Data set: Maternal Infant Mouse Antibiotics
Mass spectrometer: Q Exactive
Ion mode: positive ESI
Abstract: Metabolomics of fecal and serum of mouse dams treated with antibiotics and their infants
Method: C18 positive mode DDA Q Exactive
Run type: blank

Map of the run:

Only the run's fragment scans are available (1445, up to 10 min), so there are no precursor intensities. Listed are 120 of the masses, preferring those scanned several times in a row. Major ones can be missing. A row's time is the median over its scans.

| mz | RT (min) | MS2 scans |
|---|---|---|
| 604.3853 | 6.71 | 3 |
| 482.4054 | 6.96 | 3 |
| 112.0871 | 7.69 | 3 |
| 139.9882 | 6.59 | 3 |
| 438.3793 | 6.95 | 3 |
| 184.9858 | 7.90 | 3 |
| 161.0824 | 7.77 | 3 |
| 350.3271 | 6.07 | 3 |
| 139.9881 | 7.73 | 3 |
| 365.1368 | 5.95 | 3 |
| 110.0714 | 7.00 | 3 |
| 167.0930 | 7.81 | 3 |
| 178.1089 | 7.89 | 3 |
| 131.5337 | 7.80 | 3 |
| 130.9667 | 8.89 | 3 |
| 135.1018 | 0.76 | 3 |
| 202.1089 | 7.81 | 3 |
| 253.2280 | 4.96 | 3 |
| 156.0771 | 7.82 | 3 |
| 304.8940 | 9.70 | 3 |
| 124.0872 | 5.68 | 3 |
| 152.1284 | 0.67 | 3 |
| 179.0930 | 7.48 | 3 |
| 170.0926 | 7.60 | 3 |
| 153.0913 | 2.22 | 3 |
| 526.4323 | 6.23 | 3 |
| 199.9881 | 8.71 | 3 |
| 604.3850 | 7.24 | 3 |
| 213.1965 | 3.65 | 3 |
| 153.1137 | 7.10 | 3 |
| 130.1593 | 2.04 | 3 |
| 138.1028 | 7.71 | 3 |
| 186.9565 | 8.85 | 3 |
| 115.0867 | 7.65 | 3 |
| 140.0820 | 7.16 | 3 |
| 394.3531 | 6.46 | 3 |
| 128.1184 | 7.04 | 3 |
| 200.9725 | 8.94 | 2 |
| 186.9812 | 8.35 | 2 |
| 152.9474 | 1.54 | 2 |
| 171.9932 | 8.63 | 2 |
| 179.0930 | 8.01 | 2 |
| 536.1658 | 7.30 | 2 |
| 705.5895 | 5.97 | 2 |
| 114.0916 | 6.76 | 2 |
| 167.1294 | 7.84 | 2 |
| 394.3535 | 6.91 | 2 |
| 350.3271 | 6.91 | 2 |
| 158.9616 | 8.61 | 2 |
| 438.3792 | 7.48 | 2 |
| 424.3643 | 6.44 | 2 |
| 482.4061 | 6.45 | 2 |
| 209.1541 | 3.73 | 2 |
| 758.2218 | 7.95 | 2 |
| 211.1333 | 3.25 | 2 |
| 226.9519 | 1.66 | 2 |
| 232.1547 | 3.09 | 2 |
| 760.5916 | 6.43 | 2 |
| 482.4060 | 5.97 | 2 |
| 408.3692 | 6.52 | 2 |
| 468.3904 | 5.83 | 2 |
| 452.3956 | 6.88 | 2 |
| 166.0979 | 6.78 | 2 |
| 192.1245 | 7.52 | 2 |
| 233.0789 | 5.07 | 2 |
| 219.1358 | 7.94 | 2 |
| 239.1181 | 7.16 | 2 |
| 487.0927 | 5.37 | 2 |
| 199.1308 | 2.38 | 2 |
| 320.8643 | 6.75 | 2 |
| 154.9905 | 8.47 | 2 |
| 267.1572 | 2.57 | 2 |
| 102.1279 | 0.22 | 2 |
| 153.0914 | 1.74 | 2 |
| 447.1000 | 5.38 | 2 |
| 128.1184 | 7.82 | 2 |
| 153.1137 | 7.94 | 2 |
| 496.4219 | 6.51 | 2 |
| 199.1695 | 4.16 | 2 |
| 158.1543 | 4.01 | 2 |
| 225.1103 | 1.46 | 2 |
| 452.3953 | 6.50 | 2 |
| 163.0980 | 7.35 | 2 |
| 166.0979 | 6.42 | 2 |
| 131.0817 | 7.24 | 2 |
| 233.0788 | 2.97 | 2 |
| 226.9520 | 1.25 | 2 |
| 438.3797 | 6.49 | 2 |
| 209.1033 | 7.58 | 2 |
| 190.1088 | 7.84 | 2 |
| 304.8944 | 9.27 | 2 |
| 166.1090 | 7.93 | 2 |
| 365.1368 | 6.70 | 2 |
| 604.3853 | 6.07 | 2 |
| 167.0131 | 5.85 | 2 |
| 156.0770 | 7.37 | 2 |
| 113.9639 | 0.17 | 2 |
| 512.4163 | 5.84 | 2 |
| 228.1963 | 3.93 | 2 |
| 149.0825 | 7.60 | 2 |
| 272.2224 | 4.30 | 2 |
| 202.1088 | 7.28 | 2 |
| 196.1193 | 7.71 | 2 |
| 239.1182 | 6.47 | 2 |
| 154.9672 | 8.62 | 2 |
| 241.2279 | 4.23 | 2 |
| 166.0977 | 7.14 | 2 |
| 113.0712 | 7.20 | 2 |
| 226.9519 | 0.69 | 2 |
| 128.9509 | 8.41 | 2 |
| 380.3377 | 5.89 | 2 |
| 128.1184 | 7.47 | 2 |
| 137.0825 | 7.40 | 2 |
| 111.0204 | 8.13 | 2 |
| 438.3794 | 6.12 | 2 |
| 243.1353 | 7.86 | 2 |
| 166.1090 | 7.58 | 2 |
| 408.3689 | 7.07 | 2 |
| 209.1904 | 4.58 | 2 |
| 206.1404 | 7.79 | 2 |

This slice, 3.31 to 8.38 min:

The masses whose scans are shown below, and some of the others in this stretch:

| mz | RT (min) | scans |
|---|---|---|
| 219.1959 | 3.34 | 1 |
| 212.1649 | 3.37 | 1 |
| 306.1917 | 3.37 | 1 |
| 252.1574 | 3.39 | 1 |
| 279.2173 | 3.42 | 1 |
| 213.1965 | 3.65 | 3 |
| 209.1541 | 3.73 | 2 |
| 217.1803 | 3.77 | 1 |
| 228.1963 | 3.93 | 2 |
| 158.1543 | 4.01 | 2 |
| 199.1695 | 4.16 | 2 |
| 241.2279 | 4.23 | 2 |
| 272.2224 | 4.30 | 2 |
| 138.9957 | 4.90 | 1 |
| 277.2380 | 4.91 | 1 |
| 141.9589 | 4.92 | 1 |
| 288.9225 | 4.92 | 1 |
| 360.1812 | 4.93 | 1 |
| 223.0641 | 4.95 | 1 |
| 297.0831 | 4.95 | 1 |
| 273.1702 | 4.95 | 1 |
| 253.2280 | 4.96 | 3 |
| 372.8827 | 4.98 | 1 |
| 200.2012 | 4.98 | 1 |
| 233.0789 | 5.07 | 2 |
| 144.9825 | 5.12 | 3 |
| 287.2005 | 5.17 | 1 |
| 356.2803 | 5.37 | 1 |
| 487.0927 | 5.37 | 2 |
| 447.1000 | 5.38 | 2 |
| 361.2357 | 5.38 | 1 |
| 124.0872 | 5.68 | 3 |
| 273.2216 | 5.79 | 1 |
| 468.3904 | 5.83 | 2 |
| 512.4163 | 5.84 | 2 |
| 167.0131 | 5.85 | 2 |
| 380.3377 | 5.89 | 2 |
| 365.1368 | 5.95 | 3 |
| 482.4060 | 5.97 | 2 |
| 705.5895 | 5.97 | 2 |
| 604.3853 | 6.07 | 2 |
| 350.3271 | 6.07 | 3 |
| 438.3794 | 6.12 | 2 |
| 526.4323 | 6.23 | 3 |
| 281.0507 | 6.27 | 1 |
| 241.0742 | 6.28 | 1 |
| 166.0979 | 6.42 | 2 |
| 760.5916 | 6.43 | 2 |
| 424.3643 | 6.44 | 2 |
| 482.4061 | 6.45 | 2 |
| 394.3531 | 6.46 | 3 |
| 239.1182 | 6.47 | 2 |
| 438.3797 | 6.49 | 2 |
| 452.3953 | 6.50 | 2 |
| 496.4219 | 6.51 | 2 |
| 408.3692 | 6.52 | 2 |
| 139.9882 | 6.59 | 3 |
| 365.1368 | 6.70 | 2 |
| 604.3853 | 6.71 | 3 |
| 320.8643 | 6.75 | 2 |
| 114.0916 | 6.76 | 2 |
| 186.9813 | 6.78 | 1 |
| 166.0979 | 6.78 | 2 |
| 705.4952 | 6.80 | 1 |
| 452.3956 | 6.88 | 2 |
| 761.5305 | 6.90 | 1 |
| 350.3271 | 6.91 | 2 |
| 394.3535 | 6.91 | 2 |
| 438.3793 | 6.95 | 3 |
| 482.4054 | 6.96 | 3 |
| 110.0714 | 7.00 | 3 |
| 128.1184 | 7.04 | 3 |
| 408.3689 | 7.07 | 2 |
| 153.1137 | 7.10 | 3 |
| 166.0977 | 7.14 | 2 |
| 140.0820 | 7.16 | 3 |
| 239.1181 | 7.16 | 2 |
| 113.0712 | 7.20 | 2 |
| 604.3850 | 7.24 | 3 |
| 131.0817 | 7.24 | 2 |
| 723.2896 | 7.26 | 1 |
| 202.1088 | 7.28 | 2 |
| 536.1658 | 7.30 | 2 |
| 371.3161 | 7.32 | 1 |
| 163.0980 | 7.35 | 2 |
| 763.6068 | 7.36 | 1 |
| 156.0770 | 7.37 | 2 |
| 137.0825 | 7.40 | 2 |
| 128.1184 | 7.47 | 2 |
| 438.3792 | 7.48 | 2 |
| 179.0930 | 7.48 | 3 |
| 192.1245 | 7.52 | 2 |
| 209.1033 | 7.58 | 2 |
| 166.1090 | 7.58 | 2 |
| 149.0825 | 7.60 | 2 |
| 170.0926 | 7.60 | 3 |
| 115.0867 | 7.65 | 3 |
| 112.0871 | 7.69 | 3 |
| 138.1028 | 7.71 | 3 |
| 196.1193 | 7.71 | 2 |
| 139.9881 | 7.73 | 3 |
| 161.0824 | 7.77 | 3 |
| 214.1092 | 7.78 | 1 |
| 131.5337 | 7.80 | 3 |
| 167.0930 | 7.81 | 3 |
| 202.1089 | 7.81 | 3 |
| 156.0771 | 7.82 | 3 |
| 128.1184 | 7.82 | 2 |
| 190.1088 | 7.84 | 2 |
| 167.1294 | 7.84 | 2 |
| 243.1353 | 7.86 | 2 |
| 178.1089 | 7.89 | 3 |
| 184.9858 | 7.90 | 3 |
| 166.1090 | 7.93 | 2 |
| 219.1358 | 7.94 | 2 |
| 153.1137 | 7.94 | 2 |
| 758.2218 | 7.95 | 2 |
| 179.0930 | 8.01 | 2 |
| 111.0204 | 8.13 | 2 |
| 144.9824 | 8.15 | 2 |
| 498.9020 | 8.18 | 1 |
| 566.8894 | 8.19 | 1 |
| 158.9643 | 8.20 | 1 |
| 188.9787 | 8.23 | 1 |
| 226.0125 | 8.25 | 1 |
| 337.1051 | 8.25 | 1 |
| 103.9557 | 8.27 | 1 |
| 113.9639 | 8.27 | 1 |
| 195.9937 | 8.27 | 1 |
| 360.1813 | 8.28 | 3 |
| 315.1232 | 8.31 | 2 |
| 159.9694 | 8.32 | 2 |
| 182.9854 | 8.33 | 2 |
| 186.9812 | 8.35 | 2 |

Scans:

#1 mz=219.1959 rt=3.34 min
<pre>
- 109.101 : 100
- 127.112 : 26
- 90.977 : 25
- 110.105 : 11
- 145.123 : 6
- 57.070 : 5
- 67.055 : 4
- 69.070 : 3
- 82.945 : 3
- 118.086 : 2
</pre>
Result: Ion C12H27O3+, likely [M+H]+ of C12H26O3; structure open.
Peak assignments:
  m/z 145.123 C8H17O2+
  m/z 109.101 C8H13+
  m/z 57.070 C4H9+

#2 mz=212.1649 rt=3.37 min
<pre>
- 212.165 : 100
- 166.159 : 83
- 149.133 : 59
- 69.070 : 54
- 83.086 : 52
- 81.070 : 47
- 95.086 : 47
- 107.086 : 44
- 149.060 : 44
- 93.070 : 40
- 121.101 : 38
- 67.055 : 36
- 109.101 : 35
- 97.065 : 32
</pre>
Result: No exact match. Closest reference: Dodecanedioic acid, O=C(O)CCCCCCCCCCC(=O)O ([M+H-H2O]+ 213.1485), shifted by -0.9840 (+HN -O). Ion formula C12H22NO2+. The scaffold is a hypothesis.
Peak assignments:
  m/z 212.165 C12H22NO2+ (precursor)
  m/z 166.159 C11H20N+
  m/z 149.133 C11H17+
  m/z 121.101 C9H13+
  m/z 109.101 C8H13+
  m/z 107.086 C8H11+
  m/z 97.065 C6H9O+
  m/z 95.086 C7H11+
  m/z 93.070 C7H9+
  m/z 83.086 C6H11+
  m/z 81.070 C6H9+
  m/z 69.070 C5H9+
  m/z 67.055 C5H7+

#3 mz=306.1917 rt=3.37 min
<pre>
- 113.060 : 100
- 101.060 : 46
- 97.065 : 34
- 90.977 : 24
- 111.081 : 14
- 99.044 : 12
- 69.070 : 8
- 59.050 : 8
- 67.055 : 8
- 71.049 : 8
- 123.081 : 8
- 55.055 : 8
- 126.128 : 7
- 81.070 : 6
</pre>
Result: Ion C14H28NO6+, likely [M+NH4]+ of C14H24O6; structure open.
Peak assignments:
  m/z 123.081 C8H11O+
  m/z 113.060 C6H9O2+
  m/z 111.081 C7H11O+
  m/z 101.060 C5H9O2+
  m/z 99.044 C5H7O2+
  m/z 97.065 C6H9O+
  m/z 81.070 C6H9+
  m/z 71.049 C4H7O+
  m/z 69.070 C5H9+
  m/z 67.055 C5H7+
  m/z 59.050 C3H7O+
  m/z 55.055 C4H7+

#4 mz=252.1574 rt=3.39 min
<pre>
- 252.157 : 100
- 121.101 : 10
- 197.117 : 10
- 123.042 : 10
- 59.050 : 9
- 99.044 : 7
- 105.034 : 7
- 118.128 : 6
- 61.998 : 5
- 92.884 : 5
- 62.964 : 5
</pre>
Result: Ion C12H23NNaO3+, likely [M+Na]+ of C12H23NO3; structure open. Another ion of the same compound would help confirm this.
Peak assignments:
  m/z 252.157 C12H23NNaO3+ (precursor)
  m/z 197.117 C11H17O3+
  m/z 123.042 C5H8NaO2+
  m/z 121.101 C9H13+
  m/z 105.034 C7H5O+
  m/z 99.044 C5H7O2+
  m/z 59.050 C3H7O+

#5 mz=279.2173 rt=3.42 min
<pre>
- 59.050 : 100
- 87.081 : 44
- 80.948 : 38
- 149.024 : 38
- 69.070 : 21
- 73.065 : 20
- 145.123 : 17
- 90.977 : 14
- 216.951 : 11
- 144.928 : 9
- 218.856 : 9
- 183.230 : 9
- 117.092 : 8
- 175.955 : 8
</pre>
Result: Ion C14H31O5+, likely [M+H]+ of C14H30O5; structure open. Likely class: Organooxygen compounds.
Peak assignments:
  m/z 145.123 C8H17O2+
  m/z 117.092 C6H13O2+
  m/z 87.081 C5H11O+
  m/z 73.065 C4H9O+
  m/z 69.070 C5H9+
  m/z 59.050 C3H7O+
Ranked candidates for C14H30O5 [M+H]+:
  CCOCC(C)OCC(C)OCC(C)OCC(C)O: 0.10
  2-[2-[2-(2-ethoxypropoxy)propoxy]propoxy]propan-1-ol, CCOC(C)COC(C)COC(C)COC(C)CO: 0.09
  other: 0.81

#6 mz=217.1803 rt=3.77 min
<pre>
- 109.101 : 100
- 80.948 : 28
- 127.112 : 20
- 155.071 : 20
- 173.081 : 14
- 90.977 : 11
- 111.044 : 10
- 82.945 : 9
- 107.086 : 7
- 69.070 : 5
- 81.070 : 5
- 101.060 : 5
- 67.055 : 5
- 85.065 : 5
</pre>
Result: Ion C12H25O3+, likely [M+H]+ of C12H24O3; structure open.
Peak assignments:
  m/z 127.112 C8H15O+
  m/z 109.101 C8H13+
  m/z 107.086 C8H11+
  m/z 101.060 C5H9O2+
  m/z 85.065 C5H9O+
  m/z 81.070 C6H9+
  m/z 69.070 C5H9+
  m/z 67.055 C5H7+

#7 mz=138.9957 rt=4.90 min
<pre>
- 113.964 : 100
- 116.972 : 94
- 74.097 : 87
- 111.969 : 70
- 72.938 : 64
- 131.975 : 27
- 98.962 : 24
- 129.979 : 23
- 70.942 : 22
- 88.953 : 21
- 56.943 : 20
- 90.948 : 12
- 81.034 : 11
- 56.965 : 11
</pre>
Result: Likely inorganic or metal-containing ion.

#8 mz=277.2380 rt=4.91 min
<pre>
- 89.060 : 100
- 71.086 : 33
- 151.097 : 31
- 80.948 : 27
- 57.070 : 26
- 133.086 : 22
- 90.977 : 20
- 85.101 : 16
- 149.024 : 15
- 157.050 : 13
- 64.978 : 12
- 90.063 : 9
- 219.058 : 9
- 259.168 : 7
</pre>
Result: Tentatively 2-[2-(2-nonoxyethoxy)ethoxy]ethanol, CCCCCCCCCOCCOCCOCCO (C15H32O4, [M+H]+). Likely class: Organooxygen compounds.
Peak assignments:
  m/z 151.097 C6H15O4+
  m/z 85.101 C6H13+
  m/z 71.086 C5H11+
  m/z 57.070 C4H9+
Ranked candidates for C15H32O4 [M+H]+:
  2-[2-(2-nonoxyethoxy)ethoxy]ethanol, CCCCCCCCCOCCOCCOCCO: 0.69
  other: 0.31

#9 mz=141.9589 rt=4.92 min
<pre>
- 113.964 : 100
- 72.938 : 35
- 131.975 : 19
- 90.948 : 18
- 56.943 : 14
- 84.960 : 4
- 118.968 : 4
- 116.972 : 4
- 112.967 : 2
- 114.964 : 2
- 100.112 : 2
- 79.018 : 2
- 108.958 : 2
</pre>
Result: Likely inorganic or metal-containing ion.

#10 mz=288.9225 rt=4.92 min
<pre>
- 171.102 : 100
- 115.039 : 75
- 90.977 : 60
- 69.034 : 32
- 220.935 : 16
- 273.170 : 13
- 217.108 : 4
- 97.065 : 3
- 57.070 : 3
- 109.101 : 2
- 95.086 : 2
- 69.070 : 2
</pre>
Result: Small ions: 69.034 C4H5O+. No formula scored well. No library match.

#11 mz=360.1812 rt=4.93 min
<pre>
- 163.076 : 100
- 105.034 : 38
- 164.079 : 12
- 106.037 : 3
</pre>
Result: Tentatively Di(propylene glycol) dibenzoate, CC(COCC(C)OC(=O)c1ccccc1)OC(=O)c1ccccc1 (C20H22O5, [M+NH4]+). Likely class: Benzene and substituted derivatives.
Peak assignments:
  m/z 163.076 C10H11O2+
  m/z 105.034 C7H5O+
Ranked candidates for C20H22O5 [M+NH4]+:
  Di(propylene glycol) dibenzoate, CC(COCC(C)OC(=O)c1ccccc1)OC(=O)c1ccccc1: 0.63
  2-(2-benzoyloxypropoxy)propyl benzoate, CC(COC(=O)c1ccccc1)OCC(C)OC(=O)c1ccccc1: 0.14
  2-(1-benzoyloxypropan-2-yloxy)propyl benzoate, CC(COC(=O)c1ccccc1)OC(C)COC(=O)c1ccccc1: 0.06
  3-(3-benzoyloxypropoxy)propyl benzoate, O=C(OCCCOCCCOC(=O)c1ccccc1)c1ccccc1: 0.04
  other: 0.13

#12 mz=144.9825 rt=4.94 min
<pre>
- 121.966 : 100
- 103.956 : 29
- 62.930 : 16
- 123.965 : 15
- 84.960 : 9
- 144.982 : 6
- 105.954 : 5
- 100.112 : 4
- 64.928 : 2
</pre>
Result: Likely inorganic or metal-containing ion.

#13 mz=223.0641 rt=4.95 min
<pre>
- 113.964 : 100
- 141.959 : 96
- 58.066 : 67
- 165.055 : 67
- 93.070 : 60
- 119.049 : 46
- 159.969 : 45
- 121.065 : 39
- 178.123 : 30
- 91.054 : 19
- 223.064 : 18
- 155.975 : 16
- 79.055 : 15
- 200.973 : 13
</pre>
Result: Small ions: 121.065 C8H9O+, 93.070 C7H9+, 91.054 C7H7+, 79.055 C6H7+, 58.066 C3H8N+. No formula scored well. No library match.

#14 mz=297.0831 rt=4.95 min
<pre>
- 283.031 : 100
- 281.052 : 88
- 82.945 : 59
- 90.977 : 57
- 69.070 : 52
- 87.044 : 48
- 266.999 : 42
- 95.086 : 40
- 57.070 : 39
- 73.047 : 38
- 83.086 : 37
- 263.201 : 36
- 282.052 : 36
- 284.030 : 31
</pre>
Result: Small ions: 95.086 C7H11+, 87.044 C4H7O2+, 83.086 C6H11+, 69.070 C5H9+, 57.070 C4H9+. No formula scored well. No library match.

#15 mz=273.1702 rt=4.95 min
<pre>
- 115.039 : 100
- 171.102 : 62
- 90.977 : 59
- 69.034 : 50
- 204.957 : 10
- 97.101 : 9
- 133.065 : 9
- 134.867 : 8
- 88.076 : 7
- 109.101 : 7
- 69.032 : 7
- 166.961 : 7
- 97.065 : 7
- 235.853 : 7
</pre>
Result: Ion C14H25O5+, likely [M+H]+ of C14H24O5; structure open. This scan alone may not settle the call.
Peak assignments:
  m/z 171.102 C9H15O3+
  m/z 133.065 C9H9O+
  m/z 115.039 C5H7O3+
  m/z 109.101 C8H13+
  m/z 97.101 C7H13+
  m/z 97.065 C6H9O+
  m/z 69.034 C4H5O+
Ranked candidates for C14H24O5 [M+H]+:
  dibutyl oxolane-2,5-dicarboxylate, CCCCOC(=O)C1CCC(C(=O)OCCCC)O1: 0.49
  bis(2-methylpropyl) oxolane-2,5-dicarboxylate, CC(C)COC(=O)C1CCC(C(=O)OCC(C)C)O1: 0.06
  other: 0.45

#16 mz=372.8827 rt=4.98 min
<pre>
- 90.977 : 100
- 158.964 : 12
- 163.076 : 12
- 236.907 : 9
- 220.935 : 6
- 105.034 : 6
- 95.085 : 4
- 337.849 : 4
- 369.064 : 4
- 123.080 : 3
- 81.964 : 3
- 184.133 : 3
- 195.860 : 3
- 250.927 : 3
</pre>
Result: Likely inorganic or metal-containing ion.

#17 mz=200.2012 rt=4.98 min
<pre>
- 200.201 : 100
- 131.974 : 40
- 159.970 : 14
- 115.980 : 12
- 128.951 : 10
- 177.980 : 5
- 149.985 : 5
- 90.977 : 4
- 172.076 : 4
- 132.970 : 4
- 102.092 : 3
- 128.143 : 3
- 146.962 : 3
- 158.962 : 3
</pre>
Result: Composition C12H26NO+; not identified further. This scan alone may not settle the call.

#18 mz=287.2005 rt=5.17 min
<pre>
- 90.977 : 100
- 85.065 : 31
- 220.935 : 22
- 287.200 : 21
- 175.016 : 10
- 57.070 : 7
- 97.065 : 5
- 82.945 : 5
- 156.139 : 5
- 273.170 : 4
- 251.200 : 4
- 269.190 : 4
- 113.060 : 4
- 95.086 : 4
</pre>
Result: Small ions: 97.065 C6H9O+, 85.065 C5H9O+, 57.070 C4H9+. No formula scored well. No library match.

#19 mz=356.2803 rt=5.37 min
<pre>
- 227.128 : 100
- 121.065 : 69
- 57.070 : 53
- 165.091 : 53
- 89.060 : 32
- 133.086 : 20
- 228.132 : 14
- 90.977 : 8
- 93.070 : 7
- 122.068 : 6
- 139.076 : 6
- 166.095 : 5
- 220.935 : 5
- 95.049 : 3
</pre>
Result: Likely CC(C)(C)CC(C)(C)c1ccc(OCCOCCOCCO)cc1 (C20H34O4, [M+NH4]+). Likely class: Benzene and substituted derivatives.
Peak assignments:
  m/z 227.128 C12H19O4+ from *c1ccc(OCCOCCOCCO)cc1
  m/z 165.091 C10H13O2+
  m/z 139.076 C8H11O2+
  m/z 121.065 C8H9O+
  m/z 93.070 C7H9+
  m/z 57.070 C4H9+ from *C(C)(C)C
Ranked candidates for C20H34O4 [M+NH4]+:
  CC(C)(C)CC(C)(C)c1ccc(OCCOCCOCCO)cc1: 0.72
  other: 0.28

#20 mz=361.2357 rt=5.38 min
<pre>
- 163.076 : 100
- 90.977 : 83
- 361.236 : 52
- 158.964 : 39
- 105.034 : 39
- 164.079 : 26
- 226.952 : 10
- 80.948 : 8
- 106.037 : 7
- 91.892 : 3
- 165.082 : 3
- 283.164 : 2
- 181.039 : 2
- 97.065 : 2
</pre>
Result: Comes out with scan 19, and the two masses fit one molecule, C20H34O4, as [M+NH4]+ there and [M+Na]+ here. The ion is then C20H34NaO4+.

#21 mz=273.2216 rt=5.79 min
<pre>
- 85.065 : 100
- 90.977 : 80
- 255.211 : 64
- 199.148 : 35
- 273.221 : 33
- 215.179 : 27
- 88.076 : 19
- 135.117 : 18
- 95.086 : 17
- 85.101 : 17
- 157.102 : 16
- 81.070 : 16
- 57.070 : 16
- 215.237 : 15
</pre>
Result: Ion C19H29O+, likely [M+H]+ of C19H28O; structure open.
Peak assignments:
  m/z 273.221 C19H29O+ (precursor)
  m/z 255.211 C19H27+
  m/z 215.179 C16H23+
  m/z 199.148 C15H19+
  m/z 157.102 C12H13+
  m/z 135.117 C10H15+
  m/z 95.086 C7H11+
  m/z 85.101 C6H13+
  m/z 85.065 C5H9O+
  m/z 81.070 C6H9+
  m/z 57.070 C4H9+

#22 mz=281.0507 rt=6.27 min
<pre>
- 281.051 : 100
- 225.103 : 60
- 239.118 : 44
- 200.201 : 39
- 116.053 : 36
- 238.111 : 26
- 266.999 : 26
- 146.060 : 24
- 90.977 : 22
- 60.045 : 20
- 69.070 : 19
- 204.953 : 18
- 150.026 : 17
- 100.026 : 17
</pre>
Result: Small ions: 69.070 C5H9+, 60.045 C2H6NO+. No formula scored well. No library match.

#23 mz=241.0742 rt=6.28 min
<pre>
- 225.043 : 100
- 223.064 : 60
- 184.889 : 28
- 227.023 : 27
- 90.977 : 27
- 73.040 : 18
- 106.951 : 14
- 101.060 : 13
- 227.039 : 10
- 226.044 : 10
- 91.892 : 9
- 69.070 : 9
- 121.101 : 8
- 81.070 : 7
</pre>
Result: Mass differences fit H2O to 223.064. Small ions: 121.101 C9H13+, 101.060 C5H9O2+, 81.070 C6H9+, 73.040 C2H5N2O+, 69.070 C5H9+. No formula scored well. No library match.

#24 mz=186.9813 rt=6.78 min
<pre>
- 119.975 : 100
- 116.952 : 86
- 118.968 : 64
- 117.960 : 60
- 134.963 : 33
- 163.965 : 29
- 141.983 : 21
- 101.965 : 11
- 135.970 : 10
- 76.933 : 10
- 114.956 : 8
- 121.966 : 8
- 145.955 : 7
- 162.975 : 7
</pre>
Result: Likely inorganic or metal-containing ion.

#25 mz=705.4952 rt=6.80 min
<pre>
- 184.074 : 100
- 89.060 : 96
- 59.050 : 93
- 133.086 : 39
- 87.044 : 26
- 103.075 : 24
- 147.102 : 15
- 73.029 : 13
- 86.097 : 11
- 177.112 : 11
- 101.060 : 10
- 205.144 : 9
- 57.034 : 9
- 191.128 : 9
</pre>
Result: Small ions: 147.102 C7H15O3+, 133.086 C6H13O3+, 103.075 C5H11O2+, 101.060 C5H9O2+, 89.060 C4H9O2+, 87.044 C4H7O2+, 86.097 C5H12N+, 73.029 C3H5O2+, 59.050 C3H7O+, 57.034 C3H5O+. No formula scored well. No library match.

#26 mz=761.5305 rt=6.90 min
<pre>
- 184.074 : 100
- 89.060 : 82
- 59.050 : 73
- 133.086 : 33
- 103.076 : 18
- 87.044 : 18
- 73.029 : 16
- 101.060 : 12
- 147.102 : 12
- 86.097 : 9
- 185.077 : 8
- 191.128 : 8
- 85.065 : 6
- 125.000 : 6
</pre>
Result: Small ions: 147.102 C7H15O3+, 133.086 C6H13O3+, 103.076 C5H11O2+, 101.060 C5H9O2+, 89.060 C4H9O2+, 87.044 C4H7O2+, 86.097 C5H12N+, 85.065 C5H9O+, 73.029 C3H5O2+, 59.050 C3H7O+. No formula scored well. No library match.

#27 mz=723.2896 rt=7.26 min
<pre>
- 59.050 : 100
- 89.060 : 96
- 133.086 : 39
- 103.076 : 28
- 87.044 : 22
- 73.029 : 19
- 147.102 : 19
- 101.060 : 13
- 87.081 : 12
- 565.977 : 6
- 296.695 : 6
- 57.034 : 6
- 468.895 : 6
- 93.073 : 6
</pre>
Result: Small ions: 147.102 C7H15O3+, 133.086 C6H13O3+, 103.076 C5H11O2+, 101.060 C5H9O2+, 89.060 C4H9O2+, 87.081 C5H11O+, 87.044 C4H7O2+, 73.029 C3H5O2+, 59.050 C3H7O+, 57.034 C3H5O+. Tentative formulas, best first: C35H47O16+, score 0.22. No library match.

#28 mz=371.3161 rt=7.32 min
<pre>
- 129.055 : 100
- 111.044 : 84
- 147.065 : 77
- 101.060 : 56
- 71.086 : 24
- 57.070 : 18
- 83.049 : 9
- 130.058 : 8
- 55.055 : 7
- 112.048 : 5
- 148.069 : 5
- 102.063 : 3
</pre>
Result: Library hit: Di(2-ethylhexyl) adipate; C22H42O4; [M+H]+; CCCCC(CC)COC(=O)CCCCC(=O)OCC(CC)CCCC. Class: Lipids and lipid-like molecules / Fatty Acyls.
Peak assignments:
  m/z 147.065 C6H11O4+
  m/z 129.055 C6H9O3+
  m/z 111.044 C6H7O2+
  m/z 101.060 C5H9O2+
  m/z 83.049 C5H7O+
  m/z 71.086 C5H11+
  m/z 57.070 C4H9+ from *CCCC
  m/z 55.055 C4H7+

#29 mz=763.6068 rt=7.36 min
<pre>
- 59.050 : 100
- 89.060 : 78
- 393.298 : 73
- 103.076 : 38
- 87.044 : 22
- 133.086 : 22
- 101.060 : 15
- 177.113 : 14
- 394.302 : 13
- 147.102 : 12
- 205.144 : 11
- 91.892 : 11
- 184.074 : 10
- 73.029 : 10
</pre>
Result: Appears at about the same time as scan 28, and together they fit one molecule, C22H42O4, as [M+H]+ there and [2M+Na]+ here. So this ion is probably C44H84NaO8+.
Peak assignments:
  m/z 393.298 C22H42NaO4+
  m/z 205.144 C10H21O4+
  m/z 147.102 C7H15O3+
  m/z 103.076 C5H11O2+
  m/z 101.060 C5H9O2+
  m/z 87.044 C4H7O2+
  m/z 73.029 C3H5O2+
  m/z 59.050 C3H7O+

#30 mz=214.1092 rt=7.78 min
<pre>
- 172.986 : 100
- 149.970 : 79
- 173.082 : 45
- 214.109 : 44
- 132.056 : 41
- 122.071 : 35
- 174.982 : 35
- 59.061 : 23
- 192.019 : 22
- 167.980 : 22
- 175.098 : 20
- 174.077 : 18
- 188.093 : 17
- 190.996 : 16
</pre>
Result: Best ion formula, uncertain: C11H12N5+. The call may need more than this one scan.
Peak assignments:
  m/z 214.109 C11H12N5+ (precursor)
  m/z 188.093 C9H10N5+
  m/z 175.098 C9H11N4+
  m/z 174.077 C8H8N5+
  m/z 173.082 C9H9N4+
  m/z 132.056 C7H6N3+
  m/z 122.071 C6H8N3+
  m/z 59.061 C2H7N2+

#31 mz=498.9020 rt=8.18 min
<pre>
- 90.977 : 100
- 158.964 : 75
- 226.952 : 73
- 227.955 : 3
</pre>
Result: Likely salt cluster ion.

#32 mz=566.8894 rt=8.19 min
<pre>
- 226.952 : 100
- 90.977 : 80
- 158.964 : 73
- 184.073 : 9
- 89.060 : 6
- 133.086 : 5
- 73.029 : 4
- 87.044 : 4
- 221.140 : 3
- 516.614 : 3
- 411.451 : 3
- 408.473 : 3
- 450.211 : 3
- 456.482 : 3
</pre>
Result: Likely salt cluster ion.

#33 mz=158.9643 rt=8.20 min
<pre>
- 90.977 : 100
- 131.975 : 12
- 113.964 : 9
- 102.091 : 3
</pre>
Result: Likely salt cluster ion.

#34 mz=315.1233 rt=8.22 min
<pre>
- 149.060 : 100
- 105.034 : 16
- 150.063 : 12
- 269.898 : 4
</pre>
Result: Ion C18H19O5+, likely [M+H]+ of C18H18O5; structure open. This scan alone may not settle the call.
Peak assignments:
  m/z 149.060 C9H9O2+
  m/z 105.034 C7H5O+
Ranked candidates for C18H18O5 [M+H]+:
  Diethylene glycol dibenzoate, O=C(OCCOCCOC(=O)c1ccccc1)c1ccccc1: 0.31
  other: 0.69

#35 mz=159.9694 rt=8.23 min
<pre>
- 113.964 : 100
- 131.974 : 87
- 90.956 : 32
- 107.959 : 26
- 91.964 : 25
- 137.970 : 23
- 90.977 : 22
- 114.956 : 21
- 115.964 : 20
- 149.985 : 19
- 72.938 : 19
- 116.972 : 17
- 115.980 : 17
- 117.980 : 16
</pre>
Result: Likely inorganic or metal-containing ion.

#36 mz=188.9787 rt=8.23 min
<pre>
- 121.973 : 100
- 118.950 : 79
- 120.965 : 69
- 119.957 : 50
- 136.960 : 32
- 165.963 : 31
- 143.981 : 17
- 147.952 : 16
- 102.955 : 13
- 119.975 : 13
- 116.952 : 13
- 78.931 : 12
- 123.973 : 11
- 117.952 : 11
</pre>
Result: Likely inorganic or metal-containing ion.

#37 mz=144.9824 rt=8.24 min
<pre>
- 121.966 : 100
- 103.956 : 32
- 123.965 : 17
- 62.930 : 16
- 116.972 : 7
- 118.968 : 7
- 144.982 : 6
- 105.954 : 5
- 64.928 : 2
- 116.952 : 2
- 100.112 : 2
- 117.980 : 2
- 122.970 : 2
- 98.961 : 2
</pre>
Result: Likely inorganic or metal-containing ion.

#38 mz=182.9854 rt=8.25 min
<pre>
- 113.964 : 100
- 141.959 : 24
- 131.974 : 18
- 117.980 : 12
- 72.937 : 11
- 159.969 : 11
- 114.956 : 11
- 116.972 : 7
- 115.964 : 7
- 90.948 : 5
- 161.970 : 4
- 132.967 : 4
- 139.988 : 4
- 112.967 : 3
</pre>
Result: Likely inorganic or metal-containing ion.

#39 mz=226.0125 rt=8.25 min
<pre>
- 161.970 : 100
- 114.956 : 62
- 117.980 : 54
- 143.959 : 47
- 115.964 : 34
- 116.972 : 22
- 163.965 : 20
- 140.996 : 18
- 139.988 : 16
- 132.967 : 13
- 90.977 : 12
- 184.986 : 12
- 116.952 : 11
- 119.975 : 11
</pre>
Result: Likely inorganic or metal-containing ion.

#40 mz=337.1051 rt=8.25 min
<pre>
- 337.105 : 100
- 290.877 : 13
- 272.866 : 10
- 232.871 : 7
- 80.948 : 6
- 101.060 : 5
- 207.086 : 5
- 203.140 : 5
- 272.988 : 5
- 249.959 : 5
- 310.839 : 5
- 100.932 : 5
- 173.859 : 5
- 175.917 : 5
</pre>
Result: Composition C18H18NaO5+; not identified further. Another ion of the same compound would help confirm this.

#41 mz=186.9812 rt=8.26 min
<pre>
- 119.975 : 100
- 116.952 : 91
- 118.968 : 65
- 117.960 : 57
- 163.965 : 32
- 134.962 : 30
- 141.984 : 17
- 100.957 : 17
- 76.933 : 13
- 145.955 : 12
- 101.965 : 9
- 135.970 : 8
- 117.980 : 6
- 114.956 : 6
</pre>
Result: Likely inorganic or metal-containing ion.

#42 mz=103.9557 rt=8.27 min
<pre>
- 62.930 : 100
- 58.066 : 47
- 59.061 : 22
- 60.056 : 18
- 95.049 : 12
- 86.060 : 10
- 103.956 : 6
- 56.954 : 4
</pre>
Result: No formula scored well. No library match.

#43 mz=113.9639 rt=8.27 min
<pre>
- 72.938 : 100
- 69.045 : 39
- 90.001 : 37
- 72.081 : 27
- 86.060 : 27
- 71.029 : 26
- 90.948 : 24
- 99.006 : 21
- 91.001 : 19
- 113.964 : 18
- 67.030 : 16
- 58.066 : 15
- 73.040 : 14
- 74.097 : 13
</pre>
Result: Reads as iron adduct ion (FeC2H4NO+). This scan alone may not settle the call.

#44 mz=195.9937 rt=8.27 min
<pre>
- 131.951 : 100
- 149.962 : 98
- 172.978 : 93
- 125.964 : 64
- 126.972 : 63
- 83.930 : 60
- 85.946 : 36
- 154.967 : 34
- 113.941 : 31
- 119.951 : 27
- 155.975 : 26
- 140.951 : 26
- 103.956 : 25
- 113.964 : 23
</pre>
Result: Likely inorganic or metal-containing ion.

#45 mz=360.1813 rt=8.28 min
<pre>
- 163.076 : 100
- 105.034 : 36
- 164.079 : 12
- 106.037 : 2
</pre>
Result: Tentatively Di(propylene glycol) dibenzoate, CC(COCC(C)OC(=O)c1ccccc1)OC(=O)c1ccccc1 (C20H22O5, [M+NH4]+). Likely class: Benzene and substituted derivatives.
Peak assignments:
  m/z 163.076 C10H11O2+
  m/z 105.034 C7H5O+
Ranked candidates for C20H22O5 [M+NH4]+:
  Di(propylene glycol) dibenzoate, CC(COCC(C)OC(=O)c1ccccc1)OC(=O)c1ccccc1: 0.63
  2-(2-benzoyloxypropoxy)propyl benzoate, CC(COC(=O)c1ccccc1)OCC(C)OC(=O)c1ccccc1: 0.14
  2-(1-benzoyloxypropan-2-yloxy)propyl benzoate, CC(COC(=O)c1ccccc1)OC(C)COC(=O)c1ccccc1: 0.06
  3-(3-benzoyloxypropoxy)propyl benzoate, O=C(OCCCOCCCOC(=O)c1ccccc1)c1ccccc1: 0.04
  other: 0.13

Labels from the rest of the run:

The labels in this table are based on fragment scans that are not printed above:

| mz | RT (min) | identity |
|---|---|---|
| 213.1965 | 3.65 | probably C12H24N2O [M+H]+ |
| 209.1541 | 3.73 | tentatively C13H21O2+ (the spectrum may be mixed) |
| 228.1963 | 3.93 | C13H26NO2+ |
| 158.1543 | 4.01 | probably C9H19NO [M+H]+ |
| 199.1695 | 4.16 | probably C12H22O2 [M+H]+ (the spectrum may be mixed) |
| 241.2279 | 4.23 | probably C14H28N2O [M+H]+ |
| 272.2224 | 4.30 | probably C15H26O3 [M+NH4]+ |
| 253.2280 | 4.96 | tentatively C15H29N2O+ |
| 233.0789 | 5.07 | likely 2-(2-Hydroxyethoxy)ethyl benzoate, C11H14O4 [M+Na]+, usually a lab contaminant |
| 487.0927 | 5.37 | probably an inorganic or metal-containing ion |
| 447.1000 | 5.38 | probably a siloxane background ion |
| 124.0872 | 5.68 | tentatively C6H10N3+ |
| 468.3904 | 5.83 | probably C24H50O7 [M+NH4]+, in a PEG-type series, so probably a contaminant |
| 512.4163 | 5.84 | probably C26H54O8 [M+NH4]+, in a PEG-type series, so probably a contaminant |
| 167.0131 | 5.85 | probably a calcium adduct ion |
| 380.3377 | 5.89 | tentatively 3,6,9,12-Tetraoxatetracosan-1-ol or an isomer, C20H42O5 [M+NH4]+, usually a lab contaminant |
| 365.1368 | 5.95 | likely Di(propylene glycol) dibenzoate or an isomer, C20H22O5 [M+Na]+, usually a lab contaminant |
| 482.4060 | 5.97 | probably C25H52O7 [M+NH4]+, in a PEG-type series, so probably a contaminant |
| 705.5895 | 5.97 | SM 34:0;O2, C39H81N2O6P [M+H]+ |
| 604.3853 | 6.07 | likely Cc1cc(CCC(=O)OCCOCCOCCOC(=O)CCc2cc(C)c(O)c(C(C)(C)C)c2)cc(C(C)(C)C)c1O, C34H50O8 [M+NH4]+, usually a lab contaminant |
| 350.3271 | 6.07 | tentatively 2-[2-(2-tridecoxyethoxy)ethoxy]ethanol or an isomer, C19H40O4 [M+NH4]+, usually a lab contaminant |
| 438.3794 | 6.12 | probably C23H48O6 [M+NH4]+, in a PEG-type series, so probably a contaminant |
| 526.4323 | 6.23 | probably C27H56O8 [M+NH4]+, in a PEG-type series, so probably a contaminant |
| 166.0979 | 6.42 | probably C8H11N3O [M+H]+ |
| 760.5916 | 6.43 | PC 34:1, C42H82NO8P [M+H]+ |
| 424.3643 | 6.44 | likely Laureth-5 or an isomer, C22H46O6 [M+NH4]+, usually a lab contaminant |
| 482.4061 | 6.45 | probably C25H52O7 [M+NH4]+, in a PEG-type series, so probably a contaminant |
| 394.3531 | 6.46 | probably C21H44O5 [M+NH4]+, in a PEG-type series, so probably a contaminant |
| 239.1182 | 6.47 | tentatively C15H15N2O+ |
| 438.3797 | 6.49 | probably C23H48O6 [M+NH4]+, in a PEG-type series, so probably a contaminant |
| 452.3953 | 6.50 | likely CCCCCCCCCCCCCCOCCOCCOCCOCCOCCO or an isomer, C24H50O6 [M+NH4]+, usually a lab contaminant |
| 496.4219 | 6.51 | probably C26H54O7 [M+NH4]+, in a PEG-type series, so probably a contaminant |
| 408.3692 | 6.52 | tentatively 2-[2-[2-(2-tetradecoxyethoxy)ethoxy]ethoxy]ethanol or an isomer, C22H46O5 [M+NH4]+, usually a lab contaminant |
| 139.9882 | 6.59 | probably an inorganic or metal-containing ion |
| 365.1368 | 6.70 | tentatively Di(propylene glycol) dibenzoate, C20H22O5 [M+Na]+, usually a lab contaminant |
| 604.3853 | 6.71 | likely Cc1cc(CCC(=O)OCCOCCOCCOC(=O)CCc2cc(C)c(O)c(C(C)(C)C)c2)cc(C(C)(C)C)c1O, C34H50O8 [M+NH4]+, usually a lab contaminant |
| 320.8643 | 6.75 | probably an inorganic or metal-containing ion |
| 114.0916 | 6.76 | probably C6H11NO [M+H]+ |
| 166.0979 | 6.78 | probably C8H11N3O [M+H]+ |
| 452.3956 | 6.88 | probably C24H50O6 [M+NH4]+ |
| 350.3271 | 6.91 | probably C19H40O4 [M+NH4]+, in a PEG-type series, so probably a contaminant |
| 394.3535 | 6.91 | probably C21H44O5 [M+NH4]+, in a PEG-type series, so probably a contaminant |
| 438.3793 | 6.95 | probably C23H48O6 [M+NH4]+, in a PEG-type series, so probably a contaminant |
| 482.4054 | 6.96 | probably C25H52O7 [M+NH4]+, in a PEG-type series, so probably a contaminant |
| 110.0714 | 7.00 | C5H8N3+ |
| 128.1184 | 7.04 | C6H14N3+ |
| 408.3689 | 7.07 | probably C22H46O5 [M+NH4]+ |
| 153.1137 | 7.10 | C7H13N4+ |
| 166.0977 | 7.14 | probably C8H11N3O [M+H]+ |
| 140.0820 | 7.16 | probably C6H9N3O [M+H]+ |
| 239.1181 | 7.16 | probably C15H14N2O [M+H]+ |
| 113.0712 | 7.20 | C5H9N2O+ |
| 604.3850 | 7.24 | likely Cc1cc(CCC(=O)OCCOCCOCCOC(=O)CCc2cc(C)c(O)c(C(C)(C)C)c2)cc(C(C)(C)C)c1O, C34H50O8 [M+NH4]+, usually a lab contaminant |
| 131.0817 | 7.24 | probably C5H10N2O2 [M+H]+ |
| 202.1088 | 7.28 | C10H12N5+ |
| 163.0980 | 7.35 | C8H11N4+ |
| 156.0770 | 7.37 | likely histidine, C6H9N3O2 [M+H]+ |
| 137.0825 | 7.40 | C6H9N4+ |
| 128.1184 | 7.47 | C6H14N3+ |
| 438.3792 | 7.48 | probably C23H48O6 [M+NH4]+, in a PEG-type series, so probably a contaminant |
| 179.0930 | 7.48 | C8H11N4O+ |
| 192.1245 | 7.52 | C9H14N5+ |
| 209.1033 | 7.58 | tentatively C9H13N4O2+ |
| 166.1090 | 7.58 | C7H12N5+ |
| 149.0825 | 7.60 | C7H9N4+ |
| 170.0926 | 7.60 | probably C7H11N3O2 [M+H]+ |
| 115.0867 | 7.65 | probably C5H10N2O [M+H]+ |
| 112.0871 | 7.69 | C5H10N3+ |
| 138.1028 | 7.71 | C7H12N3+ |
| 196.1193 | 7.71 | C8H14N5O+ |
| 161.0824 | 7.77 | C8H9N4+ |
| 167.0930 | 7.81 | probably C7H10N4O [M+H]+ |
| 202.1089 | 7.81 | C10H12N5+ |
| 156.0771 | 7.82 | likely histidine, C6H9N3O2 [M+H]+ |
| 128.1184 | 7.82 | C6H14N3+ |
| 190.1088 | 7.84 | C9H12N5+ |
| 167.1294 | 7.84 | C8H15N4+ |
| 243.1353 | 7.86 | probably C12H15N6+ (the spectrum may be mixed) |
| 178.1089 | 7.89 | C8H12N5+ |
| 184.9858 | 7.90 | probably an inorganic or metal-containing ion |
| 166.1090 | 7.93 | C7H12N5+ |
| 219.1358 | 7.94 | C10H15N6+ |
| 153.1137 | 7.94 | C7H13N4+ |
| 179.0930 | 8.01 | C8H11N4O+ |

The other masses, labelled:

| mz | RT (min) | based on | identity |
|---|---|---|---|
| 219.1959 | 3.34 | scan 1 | probably C12H26O3 [M+H]+ |
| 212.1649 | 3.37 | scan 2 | C12H22NO2+ |
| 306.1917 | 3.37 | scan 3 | probably C14H24O6 [M+NH4]+ |
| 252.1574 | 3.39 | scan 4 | probably C12H23NO3 [M+Na]+ |
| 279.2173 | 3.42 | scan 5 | probably C14H30O5 [M+H]+ |
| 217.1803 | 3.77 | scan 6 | probably C12H24O3 [M+H]+ |
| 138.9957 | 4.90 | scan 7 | probably an inorganic or metal-containing ion |
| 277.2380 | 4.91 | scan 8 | tentatively 2-[2-(2-nonoxyethoxy)ethoxy]ethanol, C15H32O4 [M+H]+, usually a lab contaminant |
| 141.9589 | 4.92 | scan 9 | probably an inorganic or metal-containing ion |
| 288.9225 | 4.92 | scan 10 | unknown |
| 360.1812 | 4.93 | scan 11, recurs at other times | tentatively Di(propylene glycol) dibenzoate, C20H22O5 [M+NH4]+, usually a lab contaminant (perhaps background, or a peak's tail) |
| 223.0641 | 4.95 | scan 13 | unknown |
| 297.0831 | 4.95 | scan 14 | unknown |
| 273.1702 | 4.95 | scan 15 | probably C14H24O5 [M+H]+ |
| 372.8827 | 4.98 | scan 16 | probably an inorganic or metal-containing ion |
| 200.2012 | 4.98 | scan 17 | probably C12H26NO+ |
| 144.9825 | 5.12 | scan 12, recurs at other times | probably an inorganic or metal-containing ion (perhaps background, or a peak's tail) |
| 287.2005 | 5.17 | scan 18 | unknown |
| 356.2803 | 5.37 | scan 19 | likely CC(C)(C)CC(C)(C)c1ccc(OCCOCCOCCO)cc1, C20H34O4 [M+NH4]+, usually a lab contaminant |
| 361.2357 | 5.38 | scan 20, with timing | probably [M+Na]+ of the molecule that gives 356.2803 (likely CC(C)(C)CC(C)(C)c1ccc(OCCOCCOCCO)cc1), usually a lab contaminant |
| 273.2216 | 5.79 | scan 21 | probably C19H28O [M+H]+ |
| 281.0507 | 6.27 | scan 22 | unknown |
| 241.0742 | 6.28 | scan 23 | unknown |
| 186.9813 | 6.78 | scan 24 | probably an inorganic or metal-containing ion |
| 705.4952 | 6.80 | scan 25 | unknown |
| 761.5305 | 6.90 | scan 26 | unknown |
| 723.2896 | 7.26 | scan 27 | unknown |
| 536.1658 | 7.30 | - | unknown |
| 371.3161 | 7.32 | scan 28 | putatively Di(2-ethylhexyl) adipate, C22H42O4 [M+H]+, usually a lab contaminant |
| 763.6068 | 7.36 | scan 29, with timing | probably [2M+Na]+ of the molecule that gives 371.3161 (putatively Di(2-ethylhexyl) adipate), usually a lab contaminant |
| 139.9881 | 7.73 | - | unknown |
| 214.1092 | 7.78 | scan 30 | tentatively C11H12N5+ |
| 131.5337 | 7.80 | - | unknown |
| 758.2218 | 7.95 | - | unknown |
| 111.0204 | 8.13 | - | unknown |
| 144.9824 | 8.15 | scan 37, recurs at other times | probably an inorganic or metal-containing ion (perhaps background, or a peak's tail) |
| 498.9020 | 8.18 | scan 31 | probably a salt cluster ion |
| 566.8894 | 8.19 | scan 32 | probably a salt cluster ion |
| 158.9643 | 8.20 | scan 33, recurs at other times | probably a salt cluster ion (perhaps background, or a peak's tail) |
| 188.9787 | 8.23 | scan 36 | probably an inorganic or metal-containing ion |
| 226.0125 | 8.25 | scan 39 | probably an inorganic or metal-containing ion |
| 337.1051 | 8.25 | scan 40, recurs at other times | probably C18H18NaO5+ (perhaps background, or a peak's tail) |
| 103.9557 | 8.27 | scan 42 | unknown |
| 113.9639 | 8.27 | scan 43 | probably an iron adduct ion |
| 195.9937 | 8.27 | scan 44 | probably an inorganic or metal-containing ion |
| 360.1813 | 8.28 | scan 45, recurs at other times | tentatively Di(propylene glycol) dibenzoate, C20H22O5 [M+NH4]+, usually a lab contaminant (perhaps background, or a peak's tail) |
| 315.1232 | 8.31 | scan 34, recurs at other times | probably C18H18O5 [M+H]+ (perhaps background, or a peak's tail) |
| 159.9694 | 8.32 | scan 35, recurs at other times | probably an inorganic or metal-containing ion (perhaps background, or a peak's tail) |
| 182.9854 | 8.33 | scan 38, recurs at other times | probably an inorganic or metal-containing ion (perhaps background, or a peak's tail) |
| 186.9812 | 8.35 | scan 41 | probably an inorganic or metal-containing ion |

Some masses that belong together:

- At 5.37 min, 2 masses probably come from one molecule, likely CC(C)(C)CC(C)(C)c1ccc(OCCOCCOCCO)cc1 (C20H34O4), usually a lab contaminant: 356.2803 [M+NH4]+ and 361.2357 [M+Na]+.
- At 7.32 min, 2 masses probably come from one molecule, putatively Di(2-ethylhexyl) adipate (C22H42O4), usually a lab contaminant: 371.3161 [M+H]+ and 763.6068 [2M+Na]+.